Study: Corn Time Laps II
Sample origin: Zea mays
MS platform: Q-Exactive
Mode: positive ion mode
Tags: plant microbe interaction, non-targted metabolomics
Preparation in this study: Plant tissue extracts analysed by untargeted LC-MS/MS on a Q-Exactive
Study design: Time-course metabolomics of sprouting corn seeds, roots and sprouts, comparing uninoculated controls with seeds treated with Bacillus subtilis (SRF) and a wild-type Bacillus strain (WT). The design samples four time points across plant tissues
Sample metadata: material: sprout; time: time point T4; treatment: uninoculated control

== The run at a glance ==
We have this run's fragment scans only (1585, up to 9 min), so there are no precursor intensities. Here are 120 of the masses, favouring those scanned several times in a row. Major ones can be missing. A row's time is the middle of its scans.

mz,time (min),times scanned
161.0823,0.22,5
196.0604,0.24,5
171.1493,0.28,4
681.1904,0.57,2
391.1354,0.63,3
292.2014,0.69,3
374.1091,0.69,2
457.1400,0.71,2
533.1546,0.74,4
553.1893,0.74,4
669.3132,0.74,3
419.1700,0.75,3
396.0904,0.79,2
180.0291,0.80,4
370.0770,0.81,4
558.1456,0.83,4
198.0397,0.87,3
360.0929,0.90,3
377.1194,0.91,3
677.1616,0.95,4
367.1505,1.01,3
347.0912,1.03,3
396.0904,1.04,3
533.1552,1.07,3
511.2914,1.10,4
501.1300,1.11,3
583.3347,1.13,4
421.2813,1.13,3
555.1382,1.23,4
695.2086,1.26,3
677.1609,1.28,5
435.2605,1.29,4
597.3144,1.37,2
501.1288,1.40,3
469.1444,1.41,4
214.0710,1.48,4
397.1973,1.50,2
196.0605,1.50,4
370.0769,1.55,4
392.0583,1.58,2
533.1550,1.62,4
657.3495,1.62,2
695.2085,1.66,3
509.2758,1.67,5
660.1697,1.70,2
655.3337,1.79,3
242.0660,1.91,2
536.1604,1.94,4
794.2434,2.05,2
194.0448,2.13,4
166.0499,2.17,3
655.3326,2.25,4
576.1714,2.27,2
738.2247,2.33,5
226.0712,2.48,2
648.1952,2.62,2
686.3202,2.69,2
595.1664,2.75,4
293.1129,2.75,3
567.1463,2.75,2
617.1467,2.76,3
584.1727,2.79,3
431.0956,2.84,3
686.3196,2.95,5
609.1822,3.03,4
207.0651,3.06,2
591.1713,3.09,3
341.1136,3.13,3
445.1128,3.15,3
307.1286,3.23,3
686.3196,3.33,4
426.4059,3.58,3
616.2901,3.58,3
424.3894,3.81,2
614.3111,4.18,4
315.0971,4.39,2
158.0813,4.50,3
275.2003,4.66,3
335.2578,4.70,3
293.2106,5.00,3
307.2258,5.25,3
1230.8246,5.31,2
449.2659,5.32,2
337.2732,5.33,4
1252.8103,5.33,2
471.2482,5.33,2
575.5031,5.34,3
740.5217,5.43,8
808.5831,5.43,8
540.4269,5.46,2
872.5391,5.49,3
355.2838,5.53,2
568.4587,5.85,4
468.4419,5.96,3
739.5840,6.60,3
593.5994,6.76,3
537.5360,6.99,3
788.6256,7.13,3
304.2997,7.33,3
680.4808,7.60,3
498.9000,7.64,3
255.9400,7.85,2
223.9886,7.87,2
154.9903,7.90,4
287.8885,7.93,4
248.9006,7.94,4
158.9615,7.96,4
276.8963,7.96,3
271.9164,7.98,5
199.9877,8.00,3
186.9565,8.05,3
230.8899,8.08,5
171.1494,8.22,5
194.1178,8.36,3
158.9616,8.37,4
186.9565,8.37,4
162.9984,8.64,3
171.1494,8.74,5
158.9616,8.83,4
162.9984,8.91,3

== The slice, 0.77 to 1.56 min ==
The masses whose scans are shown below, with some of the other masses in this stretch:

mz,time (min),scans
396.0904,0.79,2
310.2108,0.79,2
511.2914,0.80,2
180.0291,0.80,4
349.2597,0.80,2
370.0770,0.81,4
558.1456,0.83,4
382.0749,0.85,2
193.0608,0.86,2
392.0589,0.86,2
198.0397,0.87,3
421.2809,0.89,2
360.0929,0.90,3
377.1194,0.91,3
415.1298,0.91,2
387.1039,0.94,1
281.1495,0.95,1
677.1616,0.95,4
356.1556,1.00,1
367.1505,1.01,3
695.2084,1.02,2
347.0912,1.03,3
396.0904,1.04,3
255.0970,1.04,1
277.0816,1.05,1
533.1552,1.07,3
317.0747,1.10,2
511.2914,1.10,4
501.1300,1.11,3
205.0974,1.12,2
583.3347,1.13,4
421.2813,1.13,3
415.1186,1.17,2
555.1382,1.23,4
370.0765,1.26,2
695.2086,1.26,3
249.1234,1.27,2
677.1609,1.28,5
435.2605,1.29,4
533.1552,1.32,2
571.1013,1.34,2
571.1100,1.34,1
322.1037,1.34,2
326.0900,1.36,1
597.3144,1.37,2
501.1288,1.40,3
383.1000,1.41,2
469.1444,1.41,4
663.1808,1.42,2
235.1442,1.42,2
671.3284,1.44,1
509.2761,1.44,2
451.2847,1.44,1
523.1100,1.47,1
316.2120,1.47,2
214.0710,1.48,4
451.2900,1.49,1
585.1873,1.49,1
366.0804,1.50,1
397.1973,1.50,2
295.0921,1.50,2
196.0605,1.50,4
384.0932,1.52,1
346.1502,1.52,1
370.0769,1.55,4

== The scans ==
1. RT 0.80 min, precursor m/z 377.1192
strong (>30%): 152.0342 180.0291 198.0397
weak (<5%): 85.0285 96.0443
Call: C14H21N2O10+; most likely C14H17NO10 as [M+NH4]+. No structure assigned.
Structure candidates for C14H17NO10 [M+NH4]+, most likely first:
  TRIBOA-glucoside, O=C1C(OC2OC(CO)C(O)C(O)C2O)Oc2cc(O)ccc2N1O: 0.38
  Triglochinin, N#CC(OC1OC(CO)C(O)C(O)C1O)=C(C=CC(=O)O)CC(=O)O: 0.03
  something else: 0.59
Assigned peaks:
  m/z 152.0342 C7H6NO3+
  m/z 180.0291 C8H6NO4+ (C6H15NO6 lost)
  m/z 198.0397 C8H8NO5+ (C6H13NO5 lost)

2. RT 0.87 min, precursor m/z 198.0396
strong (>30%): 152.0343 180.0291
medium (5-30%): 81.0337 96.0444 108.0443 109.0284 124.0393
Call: Ion formula C8H8NO5+; adduct and structure open.
Assigned peaks:
  m/z 81.0337 C5H5O+ (C3H3NO4 lost)
  m/z 96.0444 C5H6NO+ (C3H2O4 lost)
  m/z 108.0443 C6H6NO+ (C2H2O4 lost)
  m/z 109.0284 C6H5O2+ (C2H3NO3 lost)
  m/z 124.0393 C6H6NO2+ (C2H2O3 lost)
  m/z 152.0343 C7H6NO3+ (CH2O2 lost)
  m/z 180.0291 C8H6NO4+ (H2O lost)

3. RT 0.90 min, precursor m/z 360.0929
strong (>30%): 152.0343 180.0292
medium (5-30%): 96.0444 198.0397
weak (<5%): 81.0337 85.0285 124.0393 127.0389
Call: Appears at about the same time as scan 1, and the two masses fit one molecule, C14H17NO10, as [M+NH4]+ there and [M+H]+ here. The ion is then C14H18NO10+.
Assigned peaks:
  m/z 85.0285 C4H5O2+
  m/z 96.0444 C5H6NO+
  m/z 152.0343 C7H6NO3+
  m/z 180.0292 C8H6NO4+ (C6H12O6 lost)
  m/z 198.0397 C8H8NO5+ (C6H10O5 lost)

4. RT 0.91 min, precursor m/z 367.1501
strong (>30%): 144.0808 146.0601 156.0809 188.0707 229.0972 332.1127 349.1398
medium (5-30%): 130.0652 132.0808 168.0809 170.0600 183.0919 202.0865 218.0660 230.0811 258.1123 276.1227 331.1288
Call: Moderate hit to 1-beta-D-Glucopyranosyl-L-tryptophan, NC(Cc1cn(C2OC(CO)C(O)C(O)C2O)c2ccccc12)C(=O)O; C17H22N2O7 as [M+H]+. The formula is firmer than the structure.
Assigned peaks:
  m/z 130.0652 C9H8N+
  m/z 132.0808 C9H10N+
  m/z 144.0808 C10H10N+
  m/z 146.0601 C9H8NO+
  m/z 156.0809 C11H10N+
  m/z 168.0809 C12H10N+ (C5H13NO7 lost)
  m/z 170.0600 C11H8NO+ (C6H15NO6 lost)
  m/z 183.0919 C12H11N2+ (C5H12O7 lost)
  m/z 188.0707 C11H10NO2+ (C6H13NO5 lost)
  m/z 202.0865 C12H12NO2+ (C5H11NO5 lost)
  m/z 218.0660 C8H12NO6+ (C9H11NO lost)
  m/z 229.0972 C13H13N2O2+ (C4H10O5 lost)
  m/z 230.0811 C13H12NO3+ (C4H11NO4 lost)
  m/z 258.1123 C15H16NO3+ (C2H7NO4 lost)
  m/z 276.1227 C15H18NO4+ (C2H5NO3 lost)
  m/z 332.1127 C17H18NO6+ (H2O + NH3 lost)

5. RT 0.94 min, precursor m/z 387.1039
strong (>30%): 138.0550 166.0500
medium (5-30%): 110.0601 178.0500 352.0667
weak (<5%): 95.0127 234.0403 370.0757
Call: Best ion formula, uncertain: C15H19N2O10+. This ion alone may not settle the call.
Assigned peaks:
  m/z 95.0127 C5H3O2+
  m/z 110.0601 C6H8NO+
  m/z 138.0550 C7H8NO2+
  m/z 166.0500 C8H8NO3+
  m/z 178.0500 C9H8NO3+
  m/z 352.0667 C15H14NO9+ (H2O + NH3 lost)

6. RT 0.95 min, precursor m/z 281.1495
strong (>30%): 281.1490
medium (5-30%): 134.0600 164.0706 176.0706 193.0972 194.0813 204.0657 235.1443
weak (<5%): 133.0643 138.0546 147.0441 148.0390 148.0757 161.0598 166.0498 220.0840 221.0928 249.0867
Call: Best ion formula, uncertain: C14H21N2O4+.
Structure candidates for C14H20N2O4 [M+H]+, most likely first:
  CC(C)NCC(=O)NC(Cc1ccc(O)cc1)C(=O)O: 0.18
  something else: 0.82
Assigned peaks:
  m/z 133.0643 C9H9O+ (C5H12N2O3 lost)
  m/z 134.0600 C8H8NO+ (C6H13NO3 lost)
  m/z 138.0546 C7H8NO2+ (C7H13NO2 lost)
  m/z 147.0441 C9H7O2+ (C5H14N2O2 lost)
  m/z 148.0390 C8H6NO2+ (C6H15NO2 lost)
  m/z 148.0757 C9H10NO+ (C5H11NO3 lost)
  m/z 161.0598 C10H9O2+ (C4H12N2O2 lost)
  m/z 164.0706 C9H10NO2+ (C5H11NO2 lost)
  m/z 166.0498 C8H8NO3+ (C6H13NO lost)
  m/z 176.0706 C10H10NO2+ (C4H11NO2 lost)
  m/z 193.0972 C10H13N2O2+ (C4H8O2 lost)
  m/z 194.0813 C10H12NO3+ (C4H9NO lost)
  m/z 204.0657 C11H10NO3+
  m/z 220.0840 C11H12N2O3+•
  m/z 221.0928 C11H13N2O3+ (C3H8O lost)
  m/z 235.1443 C13H19N2O2+ (CH2O2 lost)
  m/z 281.1490 precursor

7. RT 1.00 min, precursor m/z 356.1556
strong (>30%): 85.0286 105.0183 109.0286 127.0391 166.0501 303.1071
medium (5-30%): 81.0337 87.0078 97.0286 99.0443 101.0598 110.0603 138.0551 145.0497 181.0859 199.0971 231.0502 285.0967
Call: Ion formula C13H26NO10+; adduct and structure open.
Assigned peaks:
  m/z 81.0337 C5H5O+
  m/z 85.0286 C4H5O2+
  m/z 87.0078 C3H3O3+
  m/z 97.0286 C5H5O2+
  m/z 99.0443 C5H7O2+
  m/z 101.0598 C5H9O2+
  m/z 105.0183 C3H5O4+
  m/z 109.0286 C6H5O2+
  m/z 127.0391 C6H7O3+
  m/z 145.0497 C6H9O4+
  m/z 166.0501 C8H8NO3+
  m/z 181.0859 C10H13O3+
  m/z 199.0971 C10H15O4+
  m/z 285.0967 C13H17O7+
  m/z 303.1071 C13H19O8+ (2 H2O + NH3 lost)

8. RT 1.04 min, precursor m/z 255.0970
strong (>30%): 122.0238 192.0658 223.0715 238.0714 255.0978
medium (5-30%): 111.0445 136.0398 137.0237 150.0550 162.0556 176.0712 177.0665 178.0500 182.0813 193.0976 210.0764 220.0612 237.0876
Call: Ion formula C11H15N2O5+; adduct and structure open.
Assigned peaks:
  m/z 111.0445 C6H7O2+ (C5H8N2O3 lost)
  m/z 122.0238 C6H4NO2+ (C5H11NO3 lost)
  m/z 136.0398 C7H6NO2+ (C4H9NO3 lost)
  m/z 137.0237 C7H5O3+ (C4H10N2O2 lost)
  m/z 150.0550 C8H8NO2+ (C3H7NO3 lost)
  m/z 162.0556 C9H8NO2+ (C2H7NO3 lost)
  m/z 176.0712 C10H10NO2+ (CH5NO3 lost)
  m/z 177.0665 C9H9N2O2+ (C2H6O3 lost)
  m/z 178.0500 C9H8NO3+ (C2H7NO2 lost)
  m/z 182.0813 C9H12NO3+ (C2H3NO2 lost)
  m/z 192.0658 C10H10NO3+ (CH5NO2 lost)
  m/z 193.0976 C10H13N2O2+ (CH2O3 lost)
  m/z 210.0764 C10H12NO4+ (CH3NO lost)
  m/z 220.0612 C11H10NO4+ (H2O + NH3 lost)
  m/z 223.0715 C10H11N2O4+ (CH4O lost)
  m/z 237.0876 C11H13N2O4+ (H2O lost)
  m/z 238.0714 C11H12NO5+ (NH3 lost)
  m/z 255.0978 precursor

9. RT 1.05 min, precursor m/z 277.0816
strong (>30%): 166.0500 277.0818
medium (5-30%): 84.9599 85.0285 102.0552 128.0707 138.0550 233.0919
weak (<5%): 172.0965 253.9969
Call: Best ion formula, uncertain: C13H13N2O5+. This ion alone may not settle the call.
Assigned peaks:
  m/z 85.0285 C4H5O2+ (C9H8N2O3 lost)
  m/z 102.0552 C4H8NO2+ (C9H5NO3 lost)
  m/z 138.0550 C7H8NO2+ (C6H5NO3 lost)
  m/z 166.0500 C8H8NO3+ (C5H5NO2 lost)
  m/z 233.0919 C12H13N2O3+ (CO2 lost)
  m/z 277.0818 precursor

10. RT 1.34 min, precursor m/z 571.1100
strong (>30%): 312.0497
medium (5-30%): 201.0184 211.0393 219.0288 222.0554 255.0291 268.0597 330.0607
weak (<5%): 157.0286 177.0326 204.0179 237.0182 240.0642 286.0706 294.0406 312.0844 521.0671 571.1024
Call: Best ion formula, uncertain: C20H28KN4O11S+. This ion alone may not settle the call.
Assigned peaks:
  m/z 312.0844 C12H19KNO6+
  m/z 330.0607 C8H16N3O9S+

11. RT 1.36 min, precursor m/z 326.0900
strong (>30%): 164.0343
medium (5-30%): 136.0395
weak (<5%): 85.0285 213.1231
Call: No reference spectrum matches. Candidate ion formulas, none certain: C13H17N3O5P+ 0.66; C11H20NO8S+ 0.16; C14H17ClN3O4+ 0.15. The first would be C13H16N3O5P as [M+H]+. Assuming C13H17N3O5P+: fragments: 136.0395 C7H6NO2+, 85.0285 C4H5O2+.

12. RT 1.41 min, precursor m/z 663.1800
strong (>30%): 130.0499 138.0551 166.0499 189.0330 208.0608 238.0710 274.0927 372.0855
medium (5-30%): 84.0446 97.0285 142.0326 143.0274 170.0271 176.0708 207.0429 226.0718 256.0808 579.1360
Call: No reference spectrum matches. No confident formula. By mass alone: 138.0551 C7H8NO2+, 130.0499 C5H8NO3+, 97.0285 C5H5O2+, 84.0446 C4H6NO+.

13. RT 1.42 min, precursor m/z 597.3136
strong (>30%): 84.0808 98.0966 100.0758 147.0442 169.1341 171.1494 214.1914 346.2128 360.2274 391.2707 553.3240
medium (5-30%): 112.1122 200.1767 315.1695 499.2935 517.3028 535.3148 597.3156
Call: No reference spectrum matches. No confident formula. Losses from the precursor: CO2 to 553.3240. By mass alone: 171.1494 C9H19N2O+, 169.1341 C9H17N2O+, 112.1122 C7H14N+, 100.0758 C5H10NO+, 98.0966 C6H12N+, 84.0808 C5H10N+.

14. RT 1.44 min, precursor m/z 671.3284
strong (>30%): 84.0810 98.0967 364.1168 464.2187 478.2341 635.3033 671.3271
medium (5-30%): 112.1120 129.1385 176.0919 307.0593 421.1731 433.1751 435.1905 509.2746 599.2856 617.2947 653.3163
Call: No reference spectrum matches. Candidate ion formulas, none certain: C34H47N4O10+ 0.10. Losses from the precursor: H2O to 653.3163, 3 H2O to 617.2947, C6H10O5 to 509.2746. By mass alone: 129.1385 C7H17N2+, 112.1120 C7H14N+, 98.0967 C6H12N+, 84.0810 C5H10N+.

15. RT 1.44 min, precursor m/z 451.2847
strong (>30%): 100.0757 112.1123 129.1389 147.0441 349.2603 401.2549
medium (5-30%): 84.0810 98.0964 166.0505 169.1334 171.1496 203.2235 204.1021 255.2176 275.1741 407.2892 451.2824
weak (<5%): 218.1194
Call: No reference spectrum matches. No confident formula. By mass alone: 171.1496 C9H19N2O+, 129.1389 C7H17N2+, 112.1123 C7H14N+, 100.0757 C5H10NO+, 98.0964 C6H12N+, 84.0810 C5H10N+.

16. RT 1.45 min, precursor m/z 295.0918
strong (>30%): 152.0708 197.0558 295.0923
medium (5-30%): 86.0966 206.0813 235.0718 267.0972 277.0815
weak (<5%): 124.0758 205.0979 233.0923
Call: Best ion formula, uncertain: C13H15N2O6+. This scan alone may not settle the call.
Assigned peaks:
  m/z 152.0708 C8H10NO2+ (C5H5NO4 lost)
  m/z 197.0558 C8H9N2O4+ (C5H6O2 lost)
  m/z 206.0813 C11H12NO3+ (C2H3NO3 lost)
  m/z 233.0923 C12H13N2O3+ (CH2O3 lost)
  m/z 235.0718 C11H11N2O4+ (C2H4O2 lost)
  m/z 267.0972 C12H15N2O5+ (CO lost)
  m/z 277.0815 C13H13N2O5+ (H2O lost)
  m/z 295.0923 precursor

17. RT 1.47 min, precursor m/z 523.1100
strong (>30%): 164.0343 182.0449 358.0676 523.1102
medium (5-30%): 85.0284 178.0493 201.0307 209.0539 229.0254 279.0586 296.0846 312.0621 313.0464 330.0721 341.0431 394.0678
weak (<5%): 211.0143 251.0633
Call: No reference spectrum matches. No confident formula. Losses from the precursor: C5H7NO3 to 394.0678. By mass alone: 85.0284 C4H5O2+.

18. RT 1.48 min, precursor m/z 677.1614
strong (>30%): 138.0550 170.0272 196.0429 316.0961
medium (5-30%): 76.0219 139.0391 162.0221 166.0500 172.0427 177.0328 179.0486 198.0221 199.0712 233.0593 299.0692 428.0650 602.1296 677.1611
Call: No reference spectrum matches. No confident formula. By mass alone: 139.0391 C7H7O3+, 138.0550 C7H8NO2+.

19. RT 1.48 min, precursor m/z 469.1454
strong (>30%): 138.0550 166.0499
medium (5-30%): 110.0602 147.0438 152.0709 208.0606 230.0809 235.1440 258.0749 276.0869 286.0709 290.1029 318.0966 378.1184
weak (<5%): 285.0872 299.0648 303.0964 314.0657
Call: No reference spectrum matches. Candidate ion formulas, none certain: C20H25N2O11+ 0.74. The first would be C20H24N2O11 as [M+H]+. Assuming C20H25N2O11+: peaks explained: 378.1184 C18H20NO8+, 318.0966 C16H16NO6+, 290.1029 C15H16NO5+, 286.0709 C15H12NO5+, 285.0872 C15H13N2O4+, 276.0869 C14H14NO5+, 235.1440 C13H19N2O2+, 230.0809 C13H12NO3+, 208.0606 C10H10NO4+, 166.0499 C8H8NO3+, 152.0709 C8H10NO2+, 147.0438 C9H7O2+, 138.0550 C7H8NO2+, 110.0602 C6H8NO+.

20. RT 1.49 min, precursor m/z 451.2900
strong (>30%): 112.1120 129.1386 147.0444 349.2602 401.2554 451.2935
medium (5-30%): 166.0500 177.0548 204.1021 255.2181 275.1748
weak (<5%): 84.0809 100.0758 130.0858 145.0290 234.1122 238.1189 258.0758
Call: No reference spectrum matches. No confident formula. By mass alone: 129.1386 C7H17N2+, 112.1120 C7H14N+.

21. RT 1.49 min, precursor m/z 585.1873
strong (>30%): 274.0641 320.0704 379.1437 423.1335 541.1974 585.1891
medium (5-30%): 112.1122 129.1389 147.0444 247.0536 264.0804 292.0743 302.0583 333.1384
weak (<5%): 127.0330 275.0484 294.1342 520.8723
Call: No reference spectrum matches. Candidate ion formulas, none certain: C32H29N2O9+ 0.23. Losses from the precursor: CO2 to 541.1974, C6H10O5 to 423.1335. By mass alone: 129.1389 C7H17N2+, 112.1122 C7H14N+.

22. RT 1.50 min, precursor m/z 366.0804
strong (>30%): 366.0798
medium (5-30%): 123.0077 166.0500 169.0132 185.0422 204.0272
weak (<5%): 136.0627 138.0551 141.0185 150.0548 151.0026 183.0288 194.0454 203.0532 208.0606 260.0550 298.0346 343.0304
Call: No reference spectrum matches. Candidate ion formulas, none certain: C17H17FNO5S+ 0.33; C14H17NNaO9+ 0.14. Losses from the precursor: C6H10O5 to 204.0272. By mass alone: 141.0185 C6H5O4+, 138.0551 C7H8NO2+.

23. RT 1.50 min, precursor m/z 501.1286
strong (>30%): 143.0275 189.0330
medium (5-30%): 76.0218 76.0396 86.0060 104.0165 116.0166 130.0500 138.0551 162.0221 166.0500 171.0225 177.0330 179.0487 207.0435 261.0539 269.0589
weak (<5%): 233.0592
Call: Best ion formula, uncertain: C19H25N4O10S+.
Assigned peaks:
  m/z 76.0218 C2H6NS+
  m/z 76.0396 C2H6NO2+
  m/z 86.0060 C3H4NS+
  m/z 104.0165 C3H6NOS+
  m/z 116.0166 C4H6NOS+
  m/z 130.0500 C5H8NO3+
  m/z 138.0551 C7H8NO2+
  m/z 143.0275 C5H7N2OS+
  m/z 162.0221 C5H8NO3S+
  m/z 166.0500 C8H8NO3+

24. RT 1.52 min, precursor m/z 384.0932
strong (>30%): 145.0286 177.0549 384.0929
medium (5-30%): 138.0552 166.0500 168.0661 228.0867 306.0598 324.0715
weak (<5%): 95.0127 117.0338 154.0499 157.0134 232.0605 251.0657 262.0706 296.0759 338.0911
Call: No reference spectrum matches. Candidate ion formulas, none certain: C16H18NO10+ 0.75; C17H22NO5S2+ 0.22. Assuming C16H18NO10+: assigned product ions: 324.0715 C14H14NO8+, 306.0598 C14H12NO7+, 296.0759 C13H14NO7+, 232.0605 C12H10NO4+, 228.0867 C10H14NO5+, 177.0549 C10H9O3+, 168.0661 C8H10NO3+, 166.0500 C8H8NO3+, 145.0286 C9H5O2+, 138.0552 C7H8NO2+, 117.0338 C8H5O+, 95.0127 C5H3O2+. Losses from the precursor: C2H4O2 to 324.0715.

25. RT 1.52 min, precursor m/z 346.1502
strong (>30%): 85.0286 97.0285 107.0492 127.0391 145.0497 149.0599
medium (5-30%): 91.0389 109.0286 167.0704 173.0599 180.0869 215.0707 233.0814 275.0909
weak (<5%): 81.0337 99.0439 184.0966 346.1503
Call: [M+NH4]+ of C15H20O8; a weak lead is O=C(O)CCc1ccc(OC2OC(CO)C(O)C(O)C2O)cc1 or something close to it.
Assigned peaks:
  m/z 81.0337 C5H5O+
  m/z 85.0286 C4H5O2+
  m/z 91.0389 C3H7O3+
  m/z 97.0285 C5H5O2+
  m/z 99.0439 C5H7O2+
  m/z 107.0492 C7H7O+
  m/z 109.0286 C6H5O2+
  m/z 127.0391 C6H7O3+
  m/z 145.0497 C6H9O4+
  m/z 149.0599 C9H9O2+ (C6H15NO6 lost)
  m/z 167.0704 C9H11O3+ (C6H13NO5 lost)
  m/z 173.0599 C11H9O2+
  m/z 180.0869 C6H14NO5+ (C9H10O3 lost)
  m/z 184.0966 C9H14NO3+ (C6H10O5 lost)
  m/z 215.0707 C13H11O3+
  m/z 233.0814 C13H13O4+
  m/z 275.0909 C15H15O5+
  m/z 346.1503 precursor

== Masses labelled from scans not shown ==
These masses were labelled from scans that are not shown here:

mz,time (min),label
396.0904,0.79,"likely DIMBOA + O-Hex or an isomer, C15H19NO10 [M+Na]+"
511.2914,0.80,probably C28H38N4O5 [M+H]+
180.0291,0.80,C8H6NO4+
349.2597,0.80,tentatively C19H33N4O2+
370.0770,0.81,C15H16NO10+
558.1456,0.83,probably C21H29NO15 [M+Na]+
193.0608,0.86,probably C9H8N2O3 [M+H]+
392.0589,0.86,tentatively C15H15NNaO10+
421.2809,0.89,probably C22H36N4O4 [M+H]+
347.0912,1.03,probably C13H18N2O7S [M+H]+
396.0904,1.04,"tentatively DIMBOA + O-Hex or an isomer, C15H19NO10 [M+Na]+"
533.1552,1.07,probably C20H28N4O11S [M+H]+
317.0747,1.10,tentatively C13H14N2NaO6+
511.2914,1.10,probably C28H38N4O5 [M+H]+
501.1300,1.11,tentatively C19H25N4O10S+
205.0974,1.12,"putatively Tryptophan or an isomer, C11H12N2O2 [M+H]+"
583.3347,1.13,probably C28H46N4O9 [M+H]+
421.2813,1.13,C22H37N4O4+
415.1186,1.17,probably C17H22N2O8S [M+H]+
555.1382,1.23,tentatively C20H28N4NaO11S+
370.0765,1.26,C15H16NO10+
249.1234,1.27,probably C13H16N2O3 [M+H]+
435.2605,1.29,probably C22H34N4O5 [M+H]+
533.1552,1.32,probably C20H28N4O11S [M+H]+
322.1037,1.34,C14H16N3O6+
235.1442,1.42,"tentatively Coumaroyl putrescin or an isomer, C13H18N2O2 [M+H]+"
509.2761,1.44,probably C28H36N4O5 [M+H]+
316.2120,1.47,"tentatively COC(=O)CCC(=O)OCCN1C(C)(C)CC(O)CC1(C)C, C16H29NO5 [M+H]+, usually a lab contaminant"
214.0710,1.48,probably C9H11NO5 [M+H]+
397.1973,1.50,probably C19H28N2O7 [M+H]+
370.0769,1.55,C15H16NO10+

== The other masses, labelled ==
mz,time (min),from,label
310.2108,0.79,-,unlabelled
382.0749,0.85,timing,probably [M+Na]+ of the molecule that gives 377.1194 (C14H17NO10)
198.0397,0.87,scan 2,C8H8NO5+
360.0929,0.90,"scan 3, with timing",probably [M+H]+ of the molecule that gives 377.1194 (C14H17NO10)
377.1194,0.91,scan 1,probably C14H17NO10 [M+NH4]+
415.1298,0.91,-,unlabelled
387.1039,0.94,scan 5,tentatively C15H19N2O10+
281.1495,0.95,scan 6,tentatively C14H21N2O4+
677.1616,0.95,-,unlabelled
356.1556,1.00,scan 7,C13H26NO10+
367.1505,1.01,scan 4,"tentatively 1-beta-D-Glucopyranosyl-L-tryptophan or an isomer, C17H22N2O7 [M+H]+"
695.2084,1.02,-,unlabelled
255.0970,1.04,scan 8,C11H15N2O5+
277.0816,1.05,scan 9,tentatively C13H13N2O5+
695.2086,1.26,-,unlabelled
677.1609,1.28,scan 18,unlabelled
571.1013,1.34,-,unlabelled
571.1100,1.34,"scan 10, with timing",probably [M+K]+ of the molecule that gives 533.1552 (C20H28N4O11S)
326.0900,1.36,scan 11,unlabelled
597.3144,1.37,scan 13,unlabelled
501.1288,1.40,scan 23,tentatively C19H25N4O10S+
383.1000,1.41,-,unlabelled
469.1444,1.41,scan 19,unlabelled
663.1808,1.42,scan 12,unlabelled
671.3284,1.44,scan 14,unlabelled
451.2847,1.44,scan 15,unlabelled
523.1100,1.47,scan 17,unlabelled
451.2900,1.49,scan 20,unlabelled
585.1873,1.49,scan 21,unlabelled
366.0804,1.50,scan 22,unlabelled
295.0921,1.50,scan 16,tentatively C13H15N2O6+
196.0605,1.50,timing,probably [M+H-H2O]+ of the molecule that gives 214.0710 (C9H11NO5)
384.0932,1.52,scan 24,unlabelled
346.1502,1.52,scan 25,"tentatively O=C(O)CCc1ccc(OC2OC(CO)C(O)C(O)C2O)cc1 or an isomer, C15H20O8 [M+NH4]+"

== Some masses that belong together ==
- At 0.91 min, 3 masses probably come from one molecule, C14H17NO10: 377.1194 [M+NH4]+, 360.0929 [M+H]+ and 382.0749 [M+Na]+.
- At 1.32 min, 2 masses probably come from one molecule, C20H28N4O11S: 533.1552 [M+H]+ and 571.1100 [M+K]+.
- At 1.48 min, 2 masses probably come from one molecule, C9H11NO5: 214.0710 [M+H]+ and 196.0605 [M+H-H2O]+.